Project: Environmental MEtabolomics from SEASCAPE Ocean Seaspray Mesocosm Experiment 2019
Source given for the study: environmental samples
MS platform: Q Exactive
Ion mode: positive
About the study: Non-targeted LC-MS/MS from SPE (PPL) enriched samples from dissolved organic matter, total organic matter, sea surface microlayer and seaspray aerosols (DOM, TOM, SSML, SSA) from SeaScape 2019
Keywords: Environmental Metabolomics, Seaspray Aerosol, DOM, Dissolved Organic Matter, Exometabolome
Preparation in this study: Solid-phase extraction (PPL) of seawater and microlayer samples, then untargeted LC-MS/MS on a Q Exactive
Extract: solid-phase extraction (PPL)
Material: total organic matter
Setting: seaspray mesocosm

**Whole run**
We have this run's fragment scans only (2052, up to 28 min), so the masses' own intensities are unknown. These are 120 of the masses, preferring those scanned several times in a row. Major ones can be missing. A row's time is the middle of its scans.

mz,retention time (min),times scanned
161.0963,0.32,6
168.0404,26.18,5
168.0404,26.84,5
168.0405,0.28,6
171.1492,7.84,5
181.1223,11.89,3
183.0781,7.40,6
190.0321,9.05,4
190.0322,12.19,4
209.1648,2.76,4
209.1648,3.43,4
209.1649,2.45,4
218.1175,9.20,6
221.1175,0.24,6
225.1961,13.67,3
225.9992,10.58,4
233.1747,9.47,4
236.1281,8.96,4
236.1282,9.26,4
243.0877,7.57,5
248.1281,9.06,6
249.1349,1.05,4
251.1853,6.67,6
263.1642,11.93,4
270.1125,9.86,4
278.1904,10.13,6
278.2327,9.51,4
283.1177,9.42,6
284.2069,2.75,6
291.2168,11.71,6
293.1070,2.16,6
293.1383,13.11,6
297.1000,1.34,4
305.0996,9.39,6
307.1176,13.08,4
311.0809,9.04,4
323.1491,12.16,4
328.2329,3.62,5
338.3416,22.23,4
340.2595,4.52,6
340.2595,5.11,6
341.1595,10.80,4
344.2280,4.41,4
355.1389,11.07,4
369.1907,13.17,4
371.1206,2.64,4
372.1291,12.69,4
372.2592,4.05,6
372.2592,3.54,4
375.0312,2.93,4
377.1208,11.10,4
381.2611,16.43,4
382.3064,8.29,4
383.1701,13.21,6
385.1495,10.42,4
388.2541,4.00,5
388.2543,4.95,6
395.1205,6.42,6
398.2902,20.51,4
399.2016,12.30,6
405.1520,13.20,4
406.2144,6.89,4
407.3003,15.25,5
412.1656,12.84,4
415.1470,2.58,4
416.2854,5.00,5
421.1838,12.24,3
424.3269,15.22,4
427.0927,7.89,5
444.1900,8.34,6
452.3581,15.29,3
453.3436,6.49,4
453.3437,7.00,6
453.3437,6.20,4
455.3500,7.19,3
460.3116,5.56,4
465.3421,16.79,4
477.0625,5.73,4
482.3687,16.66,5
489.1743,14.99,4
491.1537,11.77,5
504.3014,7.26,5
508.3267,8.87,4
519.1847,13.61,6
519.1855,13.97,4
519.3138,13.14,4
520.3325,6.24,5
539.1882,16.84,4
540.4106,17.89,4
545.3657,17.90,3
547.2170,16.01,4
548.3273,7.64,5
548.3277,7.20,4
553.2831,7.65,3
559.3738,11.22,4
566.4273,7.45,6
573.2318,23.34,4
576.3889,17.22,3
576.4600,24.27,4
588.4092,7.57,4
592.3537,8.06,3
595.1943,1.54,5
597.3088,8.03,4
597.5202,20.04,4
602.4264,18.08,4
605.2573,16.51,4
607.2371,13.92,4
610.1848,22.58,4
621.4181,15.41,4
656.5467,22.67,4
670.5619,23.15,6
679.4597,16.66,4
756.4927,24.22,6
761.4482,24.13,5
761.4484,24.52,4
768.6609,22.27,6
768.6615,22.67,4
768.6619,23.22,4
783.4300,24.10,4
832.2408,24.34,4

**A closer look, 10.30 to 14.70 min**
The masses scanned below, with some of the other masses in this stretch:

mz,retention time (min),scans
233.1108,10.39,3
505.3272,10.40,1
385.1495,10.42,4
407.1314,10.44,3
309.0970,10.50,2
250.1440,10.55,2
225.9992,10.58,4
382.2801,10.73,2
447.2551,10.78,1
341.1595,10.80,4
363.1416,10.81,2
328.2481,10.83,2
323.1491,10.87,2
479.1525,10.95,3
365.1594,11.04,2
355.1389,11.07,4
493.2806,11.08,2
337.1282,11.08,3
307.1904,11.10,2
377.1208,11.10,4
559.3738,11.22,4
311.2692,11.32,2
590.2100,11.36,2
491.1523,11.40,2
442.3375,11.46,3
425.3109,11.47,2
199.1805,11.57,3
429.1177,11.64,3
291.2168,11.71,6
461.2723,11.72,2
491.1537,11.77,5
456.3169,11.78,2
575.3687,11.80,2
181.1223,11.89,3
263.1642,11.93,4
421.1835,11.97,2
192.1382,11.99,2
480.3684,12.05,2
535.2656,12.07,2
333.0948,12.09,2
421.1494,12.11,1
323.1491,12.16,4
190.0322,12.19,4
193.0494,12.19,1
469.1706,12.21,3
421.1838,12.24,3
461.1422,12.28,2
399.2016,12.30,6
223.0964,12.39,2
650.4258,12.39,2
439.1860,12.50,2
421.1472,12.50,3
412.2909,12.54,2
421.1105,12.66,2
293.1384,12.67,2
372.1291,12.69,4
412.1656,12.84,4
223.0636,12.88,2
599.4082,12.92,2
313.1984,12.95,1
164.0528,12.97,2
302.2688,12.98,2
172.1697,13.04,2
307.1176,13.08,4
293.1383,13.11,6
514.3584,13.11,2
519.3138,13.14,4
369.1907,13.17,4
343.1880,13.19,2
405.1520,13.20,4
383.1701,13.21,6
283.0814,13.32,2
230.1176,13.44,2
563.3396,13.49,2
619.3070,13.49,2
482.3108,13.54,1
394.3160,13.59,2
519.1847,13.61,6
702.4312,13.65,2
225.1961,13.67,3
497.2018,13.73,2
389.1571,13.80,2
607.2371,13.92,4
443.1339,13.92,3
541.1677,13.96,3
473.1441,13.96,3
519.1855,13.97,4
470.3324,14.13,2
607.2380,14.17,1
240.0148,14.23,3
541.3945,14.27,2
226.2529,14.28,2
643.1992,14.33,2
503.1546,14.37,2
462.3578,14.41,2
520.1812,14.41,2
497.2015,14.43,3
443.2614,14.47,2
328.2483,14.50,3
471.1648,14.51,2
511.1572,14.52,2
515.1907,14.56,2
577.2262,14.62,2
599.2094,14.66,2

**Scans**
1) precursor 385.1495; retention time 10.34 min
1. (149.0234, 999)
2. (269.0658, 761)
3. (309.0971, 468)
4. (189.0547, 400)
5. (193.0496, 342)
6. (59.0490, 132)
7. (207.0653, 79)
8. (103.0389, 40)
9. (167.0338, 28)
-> Likely formula C18H24O9 ([M+H]+, ion C18H25O9+). Confidence 0.94. Class: Benzene and substituted derivatives.
Peak formulas, by exact mass:
  59.0490 C3H7O+
  103.0389 C4H7O3+
  149.0234 C8H5O3+
  189.0547 C11H9O3+
  193.0496 C10H9O4+
  207.0653 C11H11O4+
  269.0658 C12H13O7+
  309.0971 C15H17O7+

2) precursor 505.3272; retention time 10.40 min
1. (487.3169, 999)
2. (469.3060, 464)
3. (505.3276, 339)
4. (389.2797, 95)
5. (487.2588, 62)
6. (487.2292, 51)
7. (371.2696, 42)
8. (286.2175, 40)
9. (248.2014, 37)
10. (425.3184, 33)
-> Likely formula C28H44N2O6 ([M+H]+, ion C28H45N2O6+). Confidence 0.91.
Peak formulas, by exact mass:
  286.2175 C19H28NO+
  371.2696 C23H35N2O2+
  389.2797 C23H37N2O3+
  469.3060 C28H41N2O4+
  487.3169 C28H43N2O5+
  505.3276 precursor

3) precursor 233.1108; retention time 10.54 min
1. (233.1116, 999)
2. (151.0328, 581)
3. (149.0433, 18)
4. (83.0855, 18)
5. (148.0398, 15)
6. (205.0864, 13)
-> Likely formula C13H16N2S ([M+H]+, ion C13H17N2S+). Confidence 0.96.
Ranked candidates for C13H16N2S [M+H]+:
  N-Cyclohexyl-1,3-benzothiazol-2-amine, c1ccc2sc(NC3CCCCC3)nc2c1 0.33
  other 0.67
Peak formulas, by exact mass:
  151.0328 C7H7N2S+
  233.1116 precursor

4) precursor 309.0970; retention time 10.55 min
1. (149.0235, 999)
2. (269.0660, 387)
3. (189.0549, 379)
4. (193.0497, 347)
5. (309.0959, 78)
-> Composition C15H17O7+; not identified further. Confidence 0.99.
Peak formulas, by exact mass:
  149.0235 C8H5O3+
  189.0549 C11H9O3+
  193.0497 C10H9O4+
  269.0660 C12H13O7+
  309.0959 precursor

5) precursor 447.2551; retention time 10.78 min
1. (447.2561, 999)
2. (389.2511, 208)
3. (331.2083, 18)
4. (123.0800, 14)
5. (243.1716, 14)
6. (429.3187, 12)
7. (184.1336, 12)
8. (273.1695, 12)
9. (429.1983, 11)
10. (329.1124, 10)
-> Likely formula C20H40O9 ([M+Na]+, ion C20H40NaO9+). A better scan would help confirm this. Confidence 0.80.
Ranked candidates for C20H40O9 [M+Na]+:
  CC(O)COC(C)COC(C)COC(C)COC(C)COC(C)COCC(=O)O (in silico) 0.10
  CC(CO)OCC(C)OCC(C)OCC(C)OCC(C)OCC(C)OCC(=O)O (in silico) 0.03
  other 0.87
Peak formulas, by exact mass:
  123.0800 C8H11O+
  273.1695 C14H25O5+
  331.2083 C15H32NaO6+
  389.2511 C18H38NaO7+
  447.2561 precursor

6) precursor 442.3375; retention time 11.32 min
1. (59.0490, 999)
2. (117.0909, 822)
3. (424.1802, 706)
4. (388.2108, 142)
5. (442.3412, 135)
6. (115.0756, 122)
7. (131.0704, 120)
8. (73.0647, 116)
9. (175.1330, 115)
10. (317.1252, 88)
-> [M+NH4]+ of C21H44O8: PPG (7), CC(O)COC(C)COC(C)COC(C)COC(C)COC(C)COC(C)CO. Confidence 0.90.
Ranked candidates for C21H44O8 [M+NH4]+:
  PPG (7), CC(O)COC(C)COC(C)COC(C)COC(C)COC(C)COC(C)CO 0.90
  other 0.10
Peak formulas, by exact mass:
  59.0490 C3H7O+
  73.0647 C4H9O+
  115.0756 C6H11O2+
  117.0909 C6H13O2+
  131.0704 C6H11O3+
  175.1330 C9H19O3+
  442.3412 precursor

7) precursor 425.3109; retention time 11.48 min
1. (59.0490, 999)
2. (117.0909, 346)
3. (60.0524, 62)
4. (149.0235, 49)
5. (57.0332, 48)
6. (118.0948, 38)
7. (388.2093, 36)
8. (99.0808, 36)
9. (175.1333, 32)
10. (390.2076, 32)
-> Appears at about the same time as scan 6, and the two masses fit one molecule, C21H44O8, as [M+NH4]+ there and [M+H]+ here. Putatively PPG (7) (C21H44O8, [M+H]+): CC(O)COC(C)COC(C)COC(C)COC(C)COC(C)COC(C)CO.
Peak formulas, by exact mass:
  57.0332 C3H5O+
  59.0490 C3H7O+
  117.0909 C6H13O2+
  175.1333 C9H19O3+

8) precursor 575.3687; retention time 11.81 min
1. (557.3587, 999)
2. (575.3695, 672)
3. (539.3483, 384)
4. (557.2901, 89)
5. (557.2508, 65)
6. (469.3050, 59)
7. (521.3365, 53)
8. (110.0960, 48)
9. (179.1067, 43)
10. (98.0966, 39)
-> Tentative composition C32H51N2O7+. Confidence 0.63.
Peak formulas, by exact mass:
  110.0960 C7H12N+
  179.1067 C11H15O2+
  469.3050 C28H41N2O4+
  521.3365 C32H45N2O4+
  539.3483 C32H47N2O5+
  557.3587 C32H49N2O6+
  575.3695 precursor

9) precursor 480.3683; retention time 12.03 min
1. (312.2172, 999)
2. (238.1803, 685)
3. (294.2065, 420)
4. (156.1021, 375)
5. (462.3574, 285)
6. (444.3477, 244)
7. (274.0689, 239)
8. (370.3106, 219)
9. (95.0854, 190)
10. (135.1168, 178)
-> Composition C28H50NO5+; not identified further. Confidence 1.00.
Peak formulas, by exact mass:
  95.0854 C7H11+
  135.1168 C10H15+
  156.1021 C8H14NO2+
  238.1803 C14H24NO2+
  294.2065 C17H28NO3+
  312.2172 C17H30NO4+
  370.3106 C25H40NO+
  444.3477 C28H46NO3+
  462.3574 C28H48NO4+

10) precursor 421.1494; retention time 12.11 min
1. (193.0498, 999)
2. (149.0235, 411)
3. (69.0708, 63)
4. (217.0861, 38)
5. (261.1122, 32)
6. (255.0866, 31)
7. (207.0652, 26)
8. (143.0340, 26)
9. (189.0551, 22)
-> Tentative composition C21H25O9+. Confidence 0.67.
Peak formulas, by exact mass:
  69.0708 C5H9+
  149.0235 C8H5O3+
  193.0498 C10H9O4+

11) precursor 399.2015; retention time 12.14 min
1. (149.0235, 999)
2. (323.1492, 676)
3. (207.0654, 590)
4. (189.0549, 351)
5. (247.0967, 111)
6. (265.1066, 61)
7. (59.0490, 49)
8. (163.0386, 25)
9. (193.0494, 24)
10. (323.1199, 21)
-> Likely formula C20H30O8 ([M+H]+, ion C20H31O8+). Confidence 0.93. Class: Benzene and substituted derivatives.
Ranked candidates for C20H30O8 [M+H]+:
  bis[2-(2-hydroxypropoxy)propyl] benzene-1,4-dicarboxylate, CC(O)COC(C)COC(=O)c1ccc(C(=O)OCC(C)OCC(C)O)cc1 0.21
  CC(O)COCC(C)OC(=O)c1ccc(C(=O)OC(C)COCC(C)O)cc1 0.08
  bis[3-(3-hydroxypropoxy)propyl] benzene-1,4-dicarboxylate, O=C(OCCCOCCCO)c1ccc(C(=O)OCCCOCCCO)cc1 0.06
  bis[3-(3-hydroxypropoxy)propyl] benzene-1,3-dicarboxylate, O=C(OCCCOCCCO)c1cccc(C(=O)OCCCOCCCO)c1 0.05
  other 0.60
Peak formulas, by exact mass:
  59.0490 C3H7O+
  149.0235 C8H5O3+
  189.0549 C11H9O3+
  207.0654 C11H11O4+
  265.1066 C14H17O5+
  323.1492 C17H23O6+

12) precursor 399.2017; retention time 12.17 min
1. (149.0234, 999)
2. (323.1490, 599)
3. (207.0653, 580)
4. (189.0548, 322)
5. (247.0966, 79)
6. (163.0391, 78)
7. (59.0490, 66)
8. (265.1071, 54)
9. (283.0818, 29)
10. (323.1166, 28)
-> Likely formula C20H30O8 ([M+H]+, ion C20H31O8+). Confidence 0.94.
Ranked candidates for C20H30O8 [M+H]+:
  bis[2-(2-hydroxypropoxy)propyl] benzene-1,4-dicarboxylate, CC(O)COC(C)COC(=O)c1ccc(C(=O)OCC(C)OCC(C)O)cc1 0.21
  CC(O)COCC(C)OC(=O)c1ccc(C(=O)OC(C)COCC(C)O)cc1 0.08
  bis[3-(3-hydroxypropoxy)propyl] benzene-1,4-dicarboxylate, O=C(OCCCOCCCO)c1ccc(C(=O)OCCCOCCCO)cc1 0.06
  bis[3-(3-hydroxypropoxy)propyl] benzene-1,3-dicarboxylate, O=C(OCCCOCCCO)c1cccc(C(=O)OCCCOCCCO)c1 0.05
  other 0.60
Peak formulas, by exact mass:
  59.0490 C3H7O+
  149.0234 C8H5O3+
  163.0391 C9H7O3+
  189.0548 C11H9O3+
  207.0653 C11H11O4+
  265.1071 C14H17O5+
  323.1490 C17H23O6+

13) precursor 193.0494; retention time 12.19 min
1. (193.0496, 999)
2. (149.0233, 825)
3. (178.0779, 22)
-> Composition C10H9O4+; not identified further. Confidence 0.98.
Ranked candidates:
  4-[(2-hydroxyethoxy)carbonyl]benzoic acid, O=C(O)c1ccc(C(=O)OCCO)cc1 as [M+H-H2O]+ 0.14
  3,4-dihydro-2,5-benzodioxocine-1,6-dione, O=C1OCCOC(=O)c2ccccc21 as [M+H]+ 0.09
  3,6-dioxabicyclo[6.3.1]dodeca-1(12),8,10-triene-2,7-dione, O=C1OCCOC(=O)c2cccc1c2 as [M+H]+ 0.07
  3,6-dioxabicyclo[6.2.2]dodeca-1(10),8,11-triene-2,7-dione, O=C1OCCOC(=O)c2ccc1cc2 as [M+H]+ 0.05
  other 0.65
Peak formulas, by exact mass:
  149.0233 C8H5O3+
  193.0496 precursor

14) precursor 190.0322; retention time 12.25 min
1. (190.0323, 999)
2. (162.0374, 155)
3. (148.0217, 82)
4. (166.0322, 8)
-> Composition C10H8NOS+; not identified further. Confidence 0.99.
Ranked candidates for C10H9NO2S [M+H-H2O]+:
  3-(1,3-benzothiazol-2-yl)propanoic acid, O=C(O)CCc1nc2ccccc2s1 0.37
  other 0.63
Peak formulas, by exact mass:
  148.0217 C8H6NS+
  162.0374 C9H8NS+
  190.0323 precursor

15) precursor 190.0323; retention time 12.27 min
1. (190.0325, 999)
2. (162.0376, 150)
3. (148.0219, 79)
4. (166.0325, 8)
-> Composition C10H8NOS+; not identified further. Confidence 0.99.
Ranked candidates for C10H9NO2S [M+H-H2O]+:
  3-(1,3-benzothiazol-2-yl)propanoic acid, O=C(O)CCc1nc2ccccc2s1 0.37
  other 0.63
Peak formulas, by exact mass:
  148.0219 C8H6NS+
  162.0376 C9H8NS+
  190.0325 precursor

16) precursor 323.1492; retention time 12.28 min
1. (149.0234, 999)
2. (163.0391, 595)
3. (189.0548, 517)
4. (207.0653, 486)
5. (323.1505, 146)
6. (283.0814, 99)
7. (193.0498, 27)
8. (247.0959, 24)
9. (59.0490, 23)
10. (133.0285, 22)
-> Composition C17H23O6+; not identified further. Confidence 0.93.
Peak formulas, by exact mass:
  149.0234 C8H5O3+
  163.0391 C9H7O3+
  189.0548 C11H9O3+
  207.0653 C11H11O4+
  323.1505 precursor

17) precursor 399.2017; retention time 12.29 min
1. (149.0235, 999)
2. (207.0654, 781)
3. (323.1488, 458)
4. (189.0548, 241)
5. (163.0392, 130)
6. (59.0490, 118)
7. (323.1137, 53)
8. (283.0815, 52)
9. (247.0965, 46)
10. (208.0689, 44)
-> Likely formula C20H30O8 ([M+H]+, ion C20H31O8+). Confidence 0.94. Class: Benzene and substituted derivatives.
Ranked candidates for C20H30O8 [M+H]+:
  bis[2-(2-hydroxypropoxy)propyl] benzene-1,4-dicarboxylate, CC(O)COC(C)COC(=O)c1ccc(C(=O)OCC(C)OCC(C)O)cc1 0.21
  CC(O)COCC(C)OC(=O)c1ccc(C(=O)OC(C)COCC(C)O)cc1 0.08
  bis[3-(3-hydroxypropoxy)propyl] benzene-1,4-dicarboxylate, O=C(OCCCOCCCO)c1ccc(C(=O)OCCCOCCCO)cc1 0.06
  bis[3-(3-hydroxypropoxy)propyl] benzene-1,3-dicarboxylate, O=C(OCCCOCCCO)c1cccc(C(=O)OCCCOCCCO)c1 0.05
  other 0.60
Peak formulas, by exact mass:
  59.0490 C3H7O+
  149.0235 C8H5O3+
  163.0392 C9H7O3+
  189.0548 C11H9O3+
  207.0654 C11H11O4+
  283.0815 C13H15O7+
  323.1488 C17H23O6+

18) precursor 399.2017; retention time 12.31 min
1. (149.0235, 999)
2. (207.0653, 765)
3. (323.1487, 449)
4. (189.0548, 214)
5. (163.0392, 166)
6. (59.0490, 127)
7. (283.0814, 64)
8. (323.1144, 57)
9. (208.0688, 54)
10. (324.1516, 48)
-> Likely formula C20H30O8 ([M+H]+, ion C20H31O8+). Confidence 0.94. Class: Benzene and substituted derivatives.
Ranked candidates for C20H30O8 [M+H]+:
  bis[2-(2-hydroxypropoxy)propyl] benzene-1,4-dicarboxylate, CC(O)COC(C)COC(=O)c1ccc(C(=O)OCC(C)OCC(C)O)cc1 0.21
  CC(O)COCC(C)OC(=O)c1ccc(C(=O)OC(C)COCC(C)O)cc1 0.08
  bis[3-(3-hydroxypropoxy)propyl] benzene-1,4-dicarboxylate, O=C(OCCCOCCCO)c1ccc(C(=O)OCCCOCCCO)cc1 0.06
  bis[3-(3-hydroxypropoxy)propyl] benzene-1,3-dicarboxylate, O=C(OCCCOCCCO)c1cccc(C(=O)OCCCOCCCO)c1 0.05
  other 0.60
Peak formulas, by exact mass:
  59.0490 C3H7O+
  149.0235 C8H5O3+
  163.0392 C9H7O3+
  189.0548 C11H9O3+
  207.0653 C11H11O4+
  283.0814 C13H15O7+
  323.1487 C17H23O6+

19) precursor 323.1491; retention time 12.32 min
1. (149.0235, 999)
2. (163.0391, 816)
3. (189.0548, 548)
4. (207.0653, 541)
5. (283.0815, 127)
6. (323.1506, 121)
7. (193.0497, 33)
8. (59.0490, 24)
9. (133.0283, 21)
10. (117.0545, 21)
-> Composition C17H23O6+; not identified further. Confidence 0.93.
Peak formulas, by exact mass:
  149.0235 C8H5O3+
  163.0391 C9H7O3+
  189.0548 C11H9O3+
  207.0653 C11H11O4+
  323.1506 precursor

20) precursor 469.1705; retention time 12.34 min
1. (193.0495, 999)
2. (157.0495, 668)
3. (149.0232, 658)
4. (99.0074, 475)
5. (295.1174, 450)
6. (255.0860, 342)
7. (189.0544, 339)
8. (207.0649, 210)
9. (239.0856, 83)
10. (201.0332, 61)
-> Composition C22H29O11+; not identified further. Confidence 0.92.
Peak formulas, by exact mass:
  99.0074 C4H3O3+
  149.0232 C8H5O3+
  157.0495 C7H9O4+
  189.0544 C11H9O3+
  193.0495 C10H9O4+
  207.0649 C11H11O4+
  239.0856 C19H11+
  255.0860 C12H15O6+
  295.1174 C15H19O6+

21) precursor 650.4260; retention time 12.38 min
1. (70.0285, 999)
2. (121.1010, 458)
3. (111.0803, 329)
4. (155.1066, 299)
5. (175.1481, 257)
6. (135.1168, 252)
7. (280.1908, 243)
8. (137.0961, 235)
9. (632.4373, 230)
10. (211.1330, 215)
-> Composition C36H60NO9+; not identified further. Confidence 0.93.
Peak formulas, by exact mass:
  70.0285 C3H4NO+
  111.0803 C7H11O+
  121.1010 C9H13+
  135.1168 C10H15+
  137.0961 C9H13O+
  155.1066 C9H15O2+
  175.1481 C13H19+
  211.1330 C12H19O3+
  280.1908 C16H26NO3+

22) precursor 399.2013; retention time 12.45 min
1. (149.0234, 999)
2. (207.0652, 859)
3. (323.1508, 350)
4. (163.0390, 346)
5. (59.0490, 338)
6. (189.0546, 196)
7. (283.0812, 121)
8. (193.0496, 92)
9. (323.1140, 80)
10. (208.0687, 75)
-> Likely formula C20H30O8 ([M+H]+, ion C20H31O8+). Confidence 0.94.
Ranked candidates for C20H30O8 [M+H]+:
  bis[2-(2-hydroxypropoxy)propyl] benzene-1,4-dicarboxylate, CC(O)COC(C)COC(=O)c1ccc(C(=O)OCC(C)OCC(C)O)cc1 0.21
  CC(O)COCC(C)OC(=O)c1ccc(C(=O)OC(C)COCC(C)O)cc1 0.08
  bis[3-(3-hydroxypropoxy)propyl] benzene-1,4-dicarboxylate, O=C(OCCCOCCCO)c1ccc(C(=O)OCCCOCCCO)cc1 0.06
  bis[3-(3-hydroxypropoxy)propyl] benzene-1,3-dicarboxylate, O=C(OCCCOCCCO)c1cccc(C(=O)OCCCOCCCO)c1 0.05
  other 0.60
Peak formulas, by exact mass:
  59.0490 C3H7O+
  149.0234 C8H5O3+
  163.0390 C9H7O3+
  189.0546 C11H9O3+
  193.0496 C10H9O4+
  207.0652 C11H11O4+
  283.0812 C13H15O7+

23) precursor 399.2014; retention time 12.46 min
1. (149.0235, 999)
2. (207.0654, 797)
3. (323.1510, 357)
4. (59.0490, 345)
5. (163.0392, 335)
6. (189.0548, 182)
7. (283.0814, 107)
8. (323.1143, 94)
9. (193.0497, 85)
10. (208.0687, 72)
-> Likely formula C20H30O8 ([M+H]+, ion C20H31O8+). Confidence 0.94. Class: Benzene and substituted derivatives.
Ranked candidates for C20H30O8 [M+H]+:
  bis[2-(2-hydroxypropoxy)propyl] benzene-1,4-dicarboxylate, CC(O)COC(C)COC(=O)c1ccc(C(=O)OCC(C)OCC(C)O)cc1 0.21
  CC(O)COCC(C)OC(=O)c1ccc(C(=O)OC(C)COCC(C)O)cc1 0.08
  bis[3-(3-hydroxypropoxy)propyl] benzene-1,4-dicarboxylate, O=C(OCCCOCCCO)c1ccc(C(=O)OCCCOCCCO)cc1 0.06
  bis[3-(3-hydroxypropoxy)propyl] benzene-1,3-dicarboxylate, O=C(OCCCOCCCO)c1cccc(C(=O)OCCCOCCCO)c1 0.05
  other 0.60
Peak formulas, by exact mass:
  59.0490 C3H7O+
  149.0235 C8H5O3+
  163.0392 C9H7O3+
  189.0548 C11H9O3+
  193.0497 C10H9O4+
  207.0654 C11H11O4+
  283.0814 C13H15O7+

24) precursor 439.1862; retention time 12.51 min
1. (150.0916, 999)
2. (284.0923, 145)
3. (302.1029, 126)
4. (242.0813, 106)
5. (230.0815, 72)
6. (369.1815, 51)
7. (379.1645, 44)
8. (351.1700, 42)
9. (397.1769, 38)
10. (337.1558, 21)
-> Composition C24H27N2O6+; not identified further. Confidence 0.95.
Peak formulas, by exact mass:
  150.0916 C9H12NO+
  230.0815 C13H12NO3+
  242.0813 C14H12NO3+
  284.0923 C16H14NO4+
  302.1029 C16H16NO5+
  351.1700 C21H23N2O3+
  369.1815 C21H25N2O4+
  379.1645 C22H23N2O4+

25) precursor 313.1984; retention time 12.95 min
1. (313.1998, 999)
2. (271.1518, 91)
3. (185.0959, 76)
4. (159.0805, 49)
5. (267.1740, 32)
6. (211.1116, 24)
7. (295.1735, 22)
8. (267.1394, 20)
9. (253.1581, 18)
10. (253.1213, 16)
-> Losses from the precursor: C3H6 to 271.1518. No formula scored well. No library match.

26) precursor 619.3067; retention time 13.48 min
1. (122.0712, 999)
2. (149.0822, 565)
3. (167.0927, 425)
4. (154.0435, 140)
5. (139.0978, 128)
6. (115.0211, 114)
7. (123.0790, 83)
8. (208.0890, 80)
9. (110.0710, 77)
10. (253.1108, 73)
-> Low-mass fragments fit 167.0927 C7H11N4O+, 149.0822 C7H9N4+, 139.0978 C6H11N4+, 122.0712 C6H8N3+, 110.0710 C5H8N3+. No formula scored well. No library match.

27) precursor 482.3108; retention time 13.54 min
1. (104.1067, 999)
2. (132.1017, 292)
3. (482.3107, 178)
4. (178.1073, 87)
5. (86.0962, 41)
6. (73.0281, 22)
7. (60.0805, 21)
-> Tentatively CCC=CCC=CCC=CCC=CCCC(=O)OCC(O)COC(OCC[N+](C)(C)C)C(=O)[O-] or a related isomer (C26H43NO7, [M+H]+). Confidence 0.51.
Peak formulas, by exact mass:
  86.0962 C5H12N+
  104.1067 C5H14NO+
  132.1017 C6H14NO2+
  178.1073 C7H16NO4+
  482.3107 precursor

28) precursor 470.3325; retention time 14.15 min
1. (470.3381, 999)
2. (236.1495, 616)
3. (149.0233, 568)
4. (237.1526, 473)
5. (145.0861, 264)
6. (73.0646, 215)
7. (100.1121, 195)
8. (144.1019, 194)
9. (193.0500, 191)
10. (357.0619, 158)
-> Tentative composition C22H48NO9+. A better scan would help confirm this. Confidence 0.88.
Peak formulas, by exact mass:
  73.0646 C4H9O+
  145.0861 C7H13O3+
  149.0233 C8H5O3+
  193.0500 C10H9O4+
  236.1495 C10H22NO5+

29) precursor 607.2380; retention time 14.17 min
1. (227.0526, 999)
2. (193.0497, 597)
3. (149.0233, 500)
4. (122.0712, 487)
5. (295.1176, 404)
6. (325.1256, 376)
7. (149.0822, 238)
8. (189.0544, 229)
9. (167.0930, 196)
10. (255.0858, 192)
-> Tentative composition C28H40NaO13+. A better scan would help confirm this. Confidence 0.60.
Peak formulas, by exact mass:
  149.0233 C8H5O3+
  189.0544 C11H9O3+
  193.0497 C10H9O4+
  227.0526 C8H12NaO6+
  255.0858 C12H15O6+
  295.1176 C15H19O6+
  325.1256 C14H22NaO7+

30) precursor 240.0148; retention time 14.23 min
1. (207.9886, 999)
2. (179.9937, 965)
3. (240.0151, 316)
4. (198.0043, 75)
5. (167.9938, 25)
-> Likely methyl 2-(1,3-benzothiazol-2-ylsulfanyl)acetate, COC(=O)CSc1nc2ccccc2s1 (C10H9NO2S2, [M+H]+). Confidence 0.80.
Ranked candidates for C10H9NO2S2 [M+H]+:
  methyl 2-(1,3-benzothiazol-2-ylsulfanyl)acetate, COC(=O)CSc1nc2ccccc2s1 0.80
  other 0.20
Peak formulas, by exact mass:
  179.9937 C8H6NS2+ (piece *CSc1nc2ccccc2s1)
  198.0043 C8H8NOS2+
  207.9886 C9H6NOS2+
  240.0151 precursor

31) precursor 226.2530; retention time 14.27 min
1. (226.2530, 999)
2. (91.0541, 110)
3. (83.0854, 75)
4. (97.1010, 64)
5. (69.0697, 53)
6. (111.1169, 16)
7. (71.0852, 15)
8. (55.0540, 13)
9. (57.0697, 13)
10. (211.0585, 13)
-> Composition C15H32N+; not identified further. Confidence 1.00.
Peak formulas, by exact mass:
  55.0540 C4H7+
  57.0697 C4H9+
  69.0697 C5H9+
  71.0852 C5H11+
  83.0854 C6H11+
  97.1010 C7H13+
  111.1169 C8H15+
  226.2530 precursor

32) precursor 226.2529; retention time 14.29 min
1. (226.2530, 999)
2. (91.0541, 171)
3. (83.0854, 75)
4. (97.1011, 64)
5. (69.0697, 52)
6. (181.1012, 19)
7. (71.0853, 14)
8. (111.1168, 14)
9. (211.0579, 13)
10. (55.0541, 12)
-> Composition C15H32N+; not identified further. Confidence 1.00.
Peak formulas, by exact mass:
  55.0541 C4H7+
  69.0697 C5H9+
  71.0853 C5H11+
  83.0854 C6H11+
  97.1011 C7H13+
  111.1168 C8H15+
  226.2530 precursor

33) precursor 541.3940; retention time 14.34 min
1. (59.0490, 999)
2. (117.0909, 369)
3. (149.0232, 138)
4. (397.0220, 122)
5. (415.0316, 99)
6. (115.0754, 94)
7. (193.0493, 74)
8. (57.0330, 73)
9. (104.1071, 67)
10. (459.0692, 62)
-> Likely formula C27H56O10 ([M+H]+, ion C27H57O10+). Confidence 0.92.
Ranked candidates for C27H56O10 [M+H]+:
  PPG (9), CC(O)COC(C)COC(C)COC(C)COC(C)COC(C)COC(C)COC(C)COC(C)CO 0.28
  other 0.72
Peak formulas, by exact mass:
  57.0330 C3H5O+
  59.0490 C3H7O+
  115.0754 C6H11O2+
  117.0909 C6H13O2+
  149.0232 C8H5O3+
  193.0493 C10H9O4+

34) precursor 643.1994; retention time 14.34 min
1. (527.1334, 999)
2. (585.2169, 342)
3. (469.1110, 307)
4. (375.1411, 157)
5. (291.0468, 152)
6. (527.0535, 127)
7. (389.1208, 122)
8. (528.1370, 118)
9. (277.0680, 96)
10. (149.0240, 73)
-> Composition C30H36NaO14+; not identified further. A better scan would help confirm this.

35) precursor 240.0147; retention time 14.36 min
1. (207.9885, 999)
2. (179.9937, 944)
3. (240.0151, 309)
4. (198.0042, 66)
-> Likely methyl 2-(1,3-benzothiazol-2-ylsulfanyl)acetate, COC(=O)CSc1nc2ccccc2s1 (C10H9NO2S2, [M+H]+). Confidence 0.80.
Ranked candidates for C10H9NO2S2 [M+H]+:
  methyl 2-(1,3-benzothiazol-2-ylsulfanyl)acetate, COC(=O)CSc1nc2ccccc2s1 0.80
  other 0.20
Peak formulas, by exact mass:
  179.9937 C8H6NS2+ (piece *CSc1nc2ccccc2s1)
  198.0042 C8H8NOS2+
  207.9885 C9H6NOS2+
  240.0151 precursor

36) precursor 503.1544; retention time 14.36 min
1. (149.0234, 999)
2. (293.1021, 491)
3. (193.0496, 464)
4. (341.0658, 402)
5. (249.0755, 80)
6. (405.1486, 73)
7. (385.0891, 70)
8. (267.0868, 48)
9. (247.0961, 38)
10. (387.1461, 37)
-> Likely formula C25H26O11 ([M+H]+, ion C25H27O11+). Confidence 0.85.
Peak formulas, by exact mass:
  149.0234 C8H5O3+
  193.0496 C10H9O4+
  249.0755 C13H13O5+
  267.0868 C13H15O6+
  293.1021 C15H17O6+
  341.0658 C18H13O7+

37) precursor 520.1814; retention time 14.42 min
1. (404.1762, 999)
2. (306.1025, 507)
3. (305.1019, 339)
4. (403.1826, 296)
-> Tentative composition C25H30NO11+. This ion alone may not settle the call.

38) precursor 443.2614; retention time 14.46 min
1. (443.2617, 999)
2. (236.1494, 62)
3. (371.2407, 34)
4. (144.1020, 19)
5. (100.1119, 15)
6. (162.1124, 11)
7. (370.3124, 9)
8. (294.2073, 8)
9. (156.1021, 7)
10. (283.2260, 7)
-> Low-mass fragments fit 162.1124 C7H16NO3+, 156.1021 C8H14NO2+, 144.1020 C7H14NO2+, 100.1119 C6H14N+. No formula scored well. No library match.

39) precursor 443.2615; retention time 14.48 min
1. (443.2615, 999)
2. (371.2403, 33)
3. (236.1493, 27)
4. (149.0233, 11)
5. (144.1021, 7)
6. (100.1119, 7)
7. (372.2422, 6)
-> Low-mass fragments fit 144.1021 C7H14NO2+, 100.1119 C6H14N+. No formula scored well. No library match.

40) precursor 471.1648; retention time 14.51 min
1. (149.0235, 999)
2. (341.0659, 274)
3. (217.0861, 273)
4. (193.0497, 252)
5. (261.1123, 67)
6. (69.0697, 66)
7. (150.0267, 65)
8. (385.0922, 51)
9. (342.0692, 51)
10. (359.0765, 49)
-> Tentative composition C25H27O9+. This ion alone may not settle the call. Confidence 0.84.
Peak formulas, by exact mass:
  69.0697 C5H9+
  149.0235 C8H5O3+
  193.0497 C10H9O4+
  217.0861 C13H13O3+
  261.1123 C15H17O4+
  341.0659 C18H13O7+
  359.0765 C18H15O8+
  385.0922 C20H17O8+

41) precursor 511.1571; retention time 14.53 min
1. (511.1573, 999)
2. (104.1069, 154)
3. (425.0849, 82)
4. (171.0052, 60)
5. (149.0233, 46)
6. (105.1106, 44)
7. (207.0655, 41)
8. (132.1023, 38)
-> Composition C25H28NaO10+; not identified further. A better scan would help confirm this.

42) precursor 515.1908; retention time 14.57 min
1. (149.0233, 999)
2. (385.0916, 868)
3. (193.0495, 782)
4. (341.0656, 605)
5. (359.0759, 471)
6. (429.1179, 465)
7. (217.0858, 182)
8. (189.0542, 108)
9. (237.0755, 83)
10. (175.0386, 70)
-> Tentative composition C27H31O10+. Confidence 0.55.
Peak formulas, by exact mass:
  149.0233 C8H5O3+
  175.0386 C10H7O3+
  189.0542 C11H9O3+
  193.0495 C10H9O4+
  217.0858 C13H13O3+
  237.0755 C12H13O5+
  341.0656 C18H13O7+
  359.0759 C18H15O8+
  385.0916 C20H17O8+
  429.1179 C22H21O9+

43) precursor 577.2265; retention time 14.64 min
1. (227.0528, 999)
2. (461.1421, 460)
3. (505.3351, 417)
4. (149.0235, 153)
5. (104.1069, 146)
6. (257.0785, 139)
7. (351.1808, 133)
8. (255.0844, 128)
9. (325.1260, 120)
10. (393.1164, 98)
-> Likely formula C27H38O12 ([M+Na]+, ion C27H38NaO12+). A better scan would help confirm this. Confidence 0.84.
Peak formulas, by exact mass:
  149.0235 C8H5O3+
  227.0528 C8H12NaO6+
  255.0844 C10H16NaO6+
  257.0785 C13H14NaO4+
  325.1260 C14H22NaO7+
  351.1808 C19H27O6+
  393.1164 C17H22NaO9+
  461.1421 C21H26NaO10+

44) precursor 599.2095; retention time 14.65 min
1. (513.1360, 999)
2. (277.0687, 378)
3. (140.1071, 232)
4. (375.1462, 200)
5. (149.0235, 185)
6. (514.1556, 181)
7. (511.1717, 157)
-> Elutes with scan 43, and together they fit one molecule, C27H38O12, as [M+Na]+ there and [M+2Na-H]+ here. From this scan alone: Tentative composition C29H36NaO12+. A better scan would help confirm this. Confidence 0.79.
Peak formulas, by exact mass:
  149.0235 C8H5O3+
  277.0687 C12H14NaO6+
  513.1360 C24H26NaO11+

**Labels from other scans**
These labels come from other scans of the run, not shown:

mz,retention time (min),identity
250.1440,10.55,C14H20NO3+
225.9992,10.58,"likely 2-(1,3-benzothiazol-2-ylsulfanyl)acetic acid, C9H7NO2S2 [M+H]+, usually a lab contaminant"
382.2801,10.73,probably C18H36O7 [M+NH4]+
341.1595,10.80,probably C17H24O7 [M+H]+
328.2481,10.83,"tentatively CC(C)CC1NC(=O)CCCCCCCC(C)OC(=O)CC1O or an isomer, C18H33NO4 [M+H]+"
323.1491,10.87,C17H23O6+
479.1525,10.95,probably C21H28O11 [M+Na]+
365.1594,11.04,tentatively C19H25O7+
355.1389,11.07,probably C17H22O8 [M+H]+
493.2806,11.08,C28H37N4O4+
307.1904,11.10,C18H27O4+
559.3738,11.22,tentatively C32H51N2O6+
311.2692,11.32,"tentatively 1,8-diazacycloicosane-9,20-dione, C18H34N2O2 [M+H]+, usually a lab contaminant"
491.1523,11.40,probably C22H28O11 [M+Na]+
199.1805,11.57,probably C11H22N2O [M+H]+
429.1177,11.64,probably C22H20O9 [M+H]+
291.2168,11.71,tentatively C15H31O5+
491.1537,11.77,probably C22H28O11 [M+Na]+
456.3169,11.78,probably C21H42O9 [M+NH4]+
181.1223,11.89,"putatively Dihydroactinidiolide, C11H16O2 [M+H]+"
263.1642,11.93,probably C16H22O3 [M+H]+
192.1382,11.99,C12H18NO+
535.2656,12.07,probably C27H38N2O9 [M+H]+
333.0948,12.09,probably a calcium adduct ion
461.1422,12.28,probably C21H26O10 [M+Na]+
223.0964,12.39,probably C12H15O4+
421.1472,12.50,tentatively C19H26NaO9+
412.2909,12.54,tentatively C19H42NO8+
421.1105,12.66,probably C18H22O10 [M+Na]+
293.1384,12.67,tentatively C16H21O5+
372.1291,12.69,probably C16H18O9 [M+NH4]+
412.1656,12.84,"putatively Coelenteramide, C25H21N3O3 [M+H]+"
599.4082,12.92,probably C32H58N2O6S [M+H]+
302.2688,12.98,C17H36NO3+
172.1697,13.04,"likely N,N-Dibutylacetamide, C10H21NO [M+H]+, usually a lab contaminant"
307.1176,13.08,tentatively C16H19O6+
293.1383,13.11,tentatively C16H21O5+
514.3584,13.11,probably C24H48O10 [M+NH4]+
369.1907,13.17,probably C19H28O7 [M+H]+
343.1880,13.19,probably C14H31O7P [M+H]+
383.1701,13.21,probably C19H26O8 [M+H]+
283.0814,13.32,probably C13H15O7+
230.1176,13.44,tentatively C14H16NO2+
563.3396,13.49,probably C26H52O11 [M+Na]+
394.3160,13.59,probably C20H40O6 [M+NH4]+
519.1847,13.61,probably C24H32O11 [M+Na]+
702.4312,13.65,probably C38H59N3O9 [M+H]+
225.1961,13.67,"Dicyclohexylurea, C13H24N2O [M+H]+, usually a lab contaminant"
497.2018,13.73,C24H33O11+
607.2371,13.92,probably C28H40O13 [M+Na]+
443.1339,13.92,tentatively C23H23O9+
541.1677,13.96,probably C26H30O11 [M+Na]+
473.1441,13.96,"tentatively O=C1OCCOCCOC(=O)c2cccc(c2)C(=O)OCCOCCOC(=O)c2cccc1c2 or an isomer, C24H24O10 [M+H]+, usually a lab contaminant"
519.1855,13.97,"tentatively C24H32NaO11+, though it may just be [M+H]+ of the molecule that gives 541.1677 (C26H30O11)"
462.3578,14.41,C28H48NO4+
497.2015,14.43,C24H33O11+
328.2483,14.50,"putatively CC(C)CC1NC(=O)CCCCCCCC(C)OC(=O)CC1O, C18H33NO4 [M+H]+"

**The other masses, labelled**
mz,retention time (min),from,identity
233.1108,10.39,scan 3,probably C13H16N2S [M+H]+
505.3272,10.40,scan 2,probably C28H44N2O6 [M+H]+
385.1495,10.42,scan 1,probably C18H24O9 [M+H]+
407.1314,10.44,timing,probably [M+Na]+ of the molecule that gives 385.1495 (C18H24O9)
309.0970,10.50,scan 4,C15H17O7+
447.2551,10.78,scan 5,probably C20H40O9 [M+Na]+
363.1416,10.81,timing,probably [M+Na]+ of the molecule that gives 341.1595 (C17H24O7)
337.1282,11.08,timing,probably [M+H-H2O]+ of the molecule that gives 355.1389 (C17H22O8)
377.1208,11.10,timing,probably [M+Na]+ of the molecule that gives 355.1389 (C17H22O8)
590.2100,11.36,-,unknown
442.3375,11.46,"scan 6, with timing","probably [M+NH4]+ of the molecule that gives 425.3109 (putatively PPG (7)), usually a lab contaminant"
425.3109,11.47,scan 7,"putatively PPG (7), C21H44O8 [M+H]+, usually a lab contaminant"
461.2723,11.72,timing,probably [M+Na]+ of the molecule that gives 456.3169 (C21H42O9)
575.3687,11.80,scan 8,tentatively C32H51N2O7+
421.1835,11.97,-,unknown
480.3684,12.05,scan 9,C28H50NO5+
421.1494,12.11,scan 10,tentatively C21H25O9+
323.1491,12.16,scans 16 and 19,C17H23O6+
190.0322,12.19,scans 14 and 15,C10H8NOS+
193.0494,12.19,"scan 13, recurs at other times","C10H9O4+ (perhaps background, or a peak's tail)"
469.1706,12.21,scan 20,C22H29O11+
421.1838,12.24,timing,probably [M+Na]+ of the molecule that gives 399.2016 (C20H30O8)
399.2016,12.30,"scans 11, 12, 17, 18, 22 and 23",probably C20H30O8 [M+H]+
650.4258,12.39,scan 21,C36H60NO9+
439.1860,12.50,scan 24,C24H27N2O6+
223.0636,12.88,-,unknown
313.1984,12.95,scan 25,unknown
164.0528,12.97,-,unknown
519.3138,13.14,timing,probably [M+Na]+ of the molecule that gives 514.3584 (C24H48O10)
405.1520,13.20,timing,probably [M+Na]+ of the molecule that gives 383.1701 (C19H26O8)
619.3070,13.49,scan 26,unknown
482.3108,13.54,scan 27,"tentatively CCC=CCC=CCC=CCC=CCCC(=O)OCC(O)COC(OCC[N+](C)(C)C)C(=O)[O-] or an isomer, C26H43NO7 [M+H]+"
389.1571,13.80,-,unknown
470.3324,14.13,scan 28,tentatively C22H48NO9+
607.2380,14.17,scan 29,tentatively C28H40NaO13+
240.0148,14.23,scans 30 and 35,"likely methyl 2-(1,3-benzothiazol-2-ylsulfanyl)acetate, C10H9NO2S2 [M+H]+, usually a lab contaminant"
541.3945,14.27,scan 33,probably C27H56O10 [M+H]+
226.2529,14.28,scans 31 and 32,C15H32N+
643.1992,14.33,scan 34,probably C30H36NaO14+
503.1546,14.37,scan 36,probably C25H26O11 [M+H]+
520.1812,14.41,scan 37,tentatively C25H30NO11+
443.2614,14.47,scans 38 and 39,unknown
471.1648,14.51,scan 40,tentatively C25H27O9+
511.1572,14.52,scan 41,probably C25H28NaO10+
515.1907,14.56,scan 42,tentatively C27H31O10+
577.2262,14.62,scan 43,probably C27H38O12 [M+Na]+
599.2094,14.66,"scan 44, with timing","tentatively C29H36NaO12+, though it may just be [M+2Na-H]+ of the molecule that gives 577.2262 (C27H38O12)"

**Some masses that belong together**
- At 10.42 min, 2 masses probably come from one molecule, C18H24O9: 385.1495 [M+H]+ and 407.1314 [M+Na]+.
- At 10.80 min, 2 masses probably come from one molecule, C17H24O7: 341.1595 [M+H]+ and 363.1416 [M+Na]+.
- At 11.07 min, 3 masses probably come from one molecule, C17H22O8: 355.1389 [M+H]+, 377.1208 [M+Na]+ and 337.1282 [M+H-H2O]+.
- At 11.47 min, 2 masses probably come from one molecule, putatively PPG (7) (C21H44O8), usually a lab contaminant: 425.3109 [M+H]+ and 442.3375 [M+NH4]+.
- At 11.78 min, 2 masses probably come from one molecule, C21H42O9: 456.3169 [M+NH4]+ and 461.2723 [M+Na]+.
- At 12.30 min, 2 masses probably come from one molecule, C20H30O8: 399.2016 [M+H]+ and 421.1838 [M+Na]+.
- At 13.11 min, 2 masses probably come from one molecule, C24H48O10: 514.3584 [M+NH4]+ and 519.3138 [M+Na]+.
- At 13.21 min, 2 masses probably come from one molecule, C19H26O8: 383.1701 [M+H]+ and 405.1520 [M+Na]+.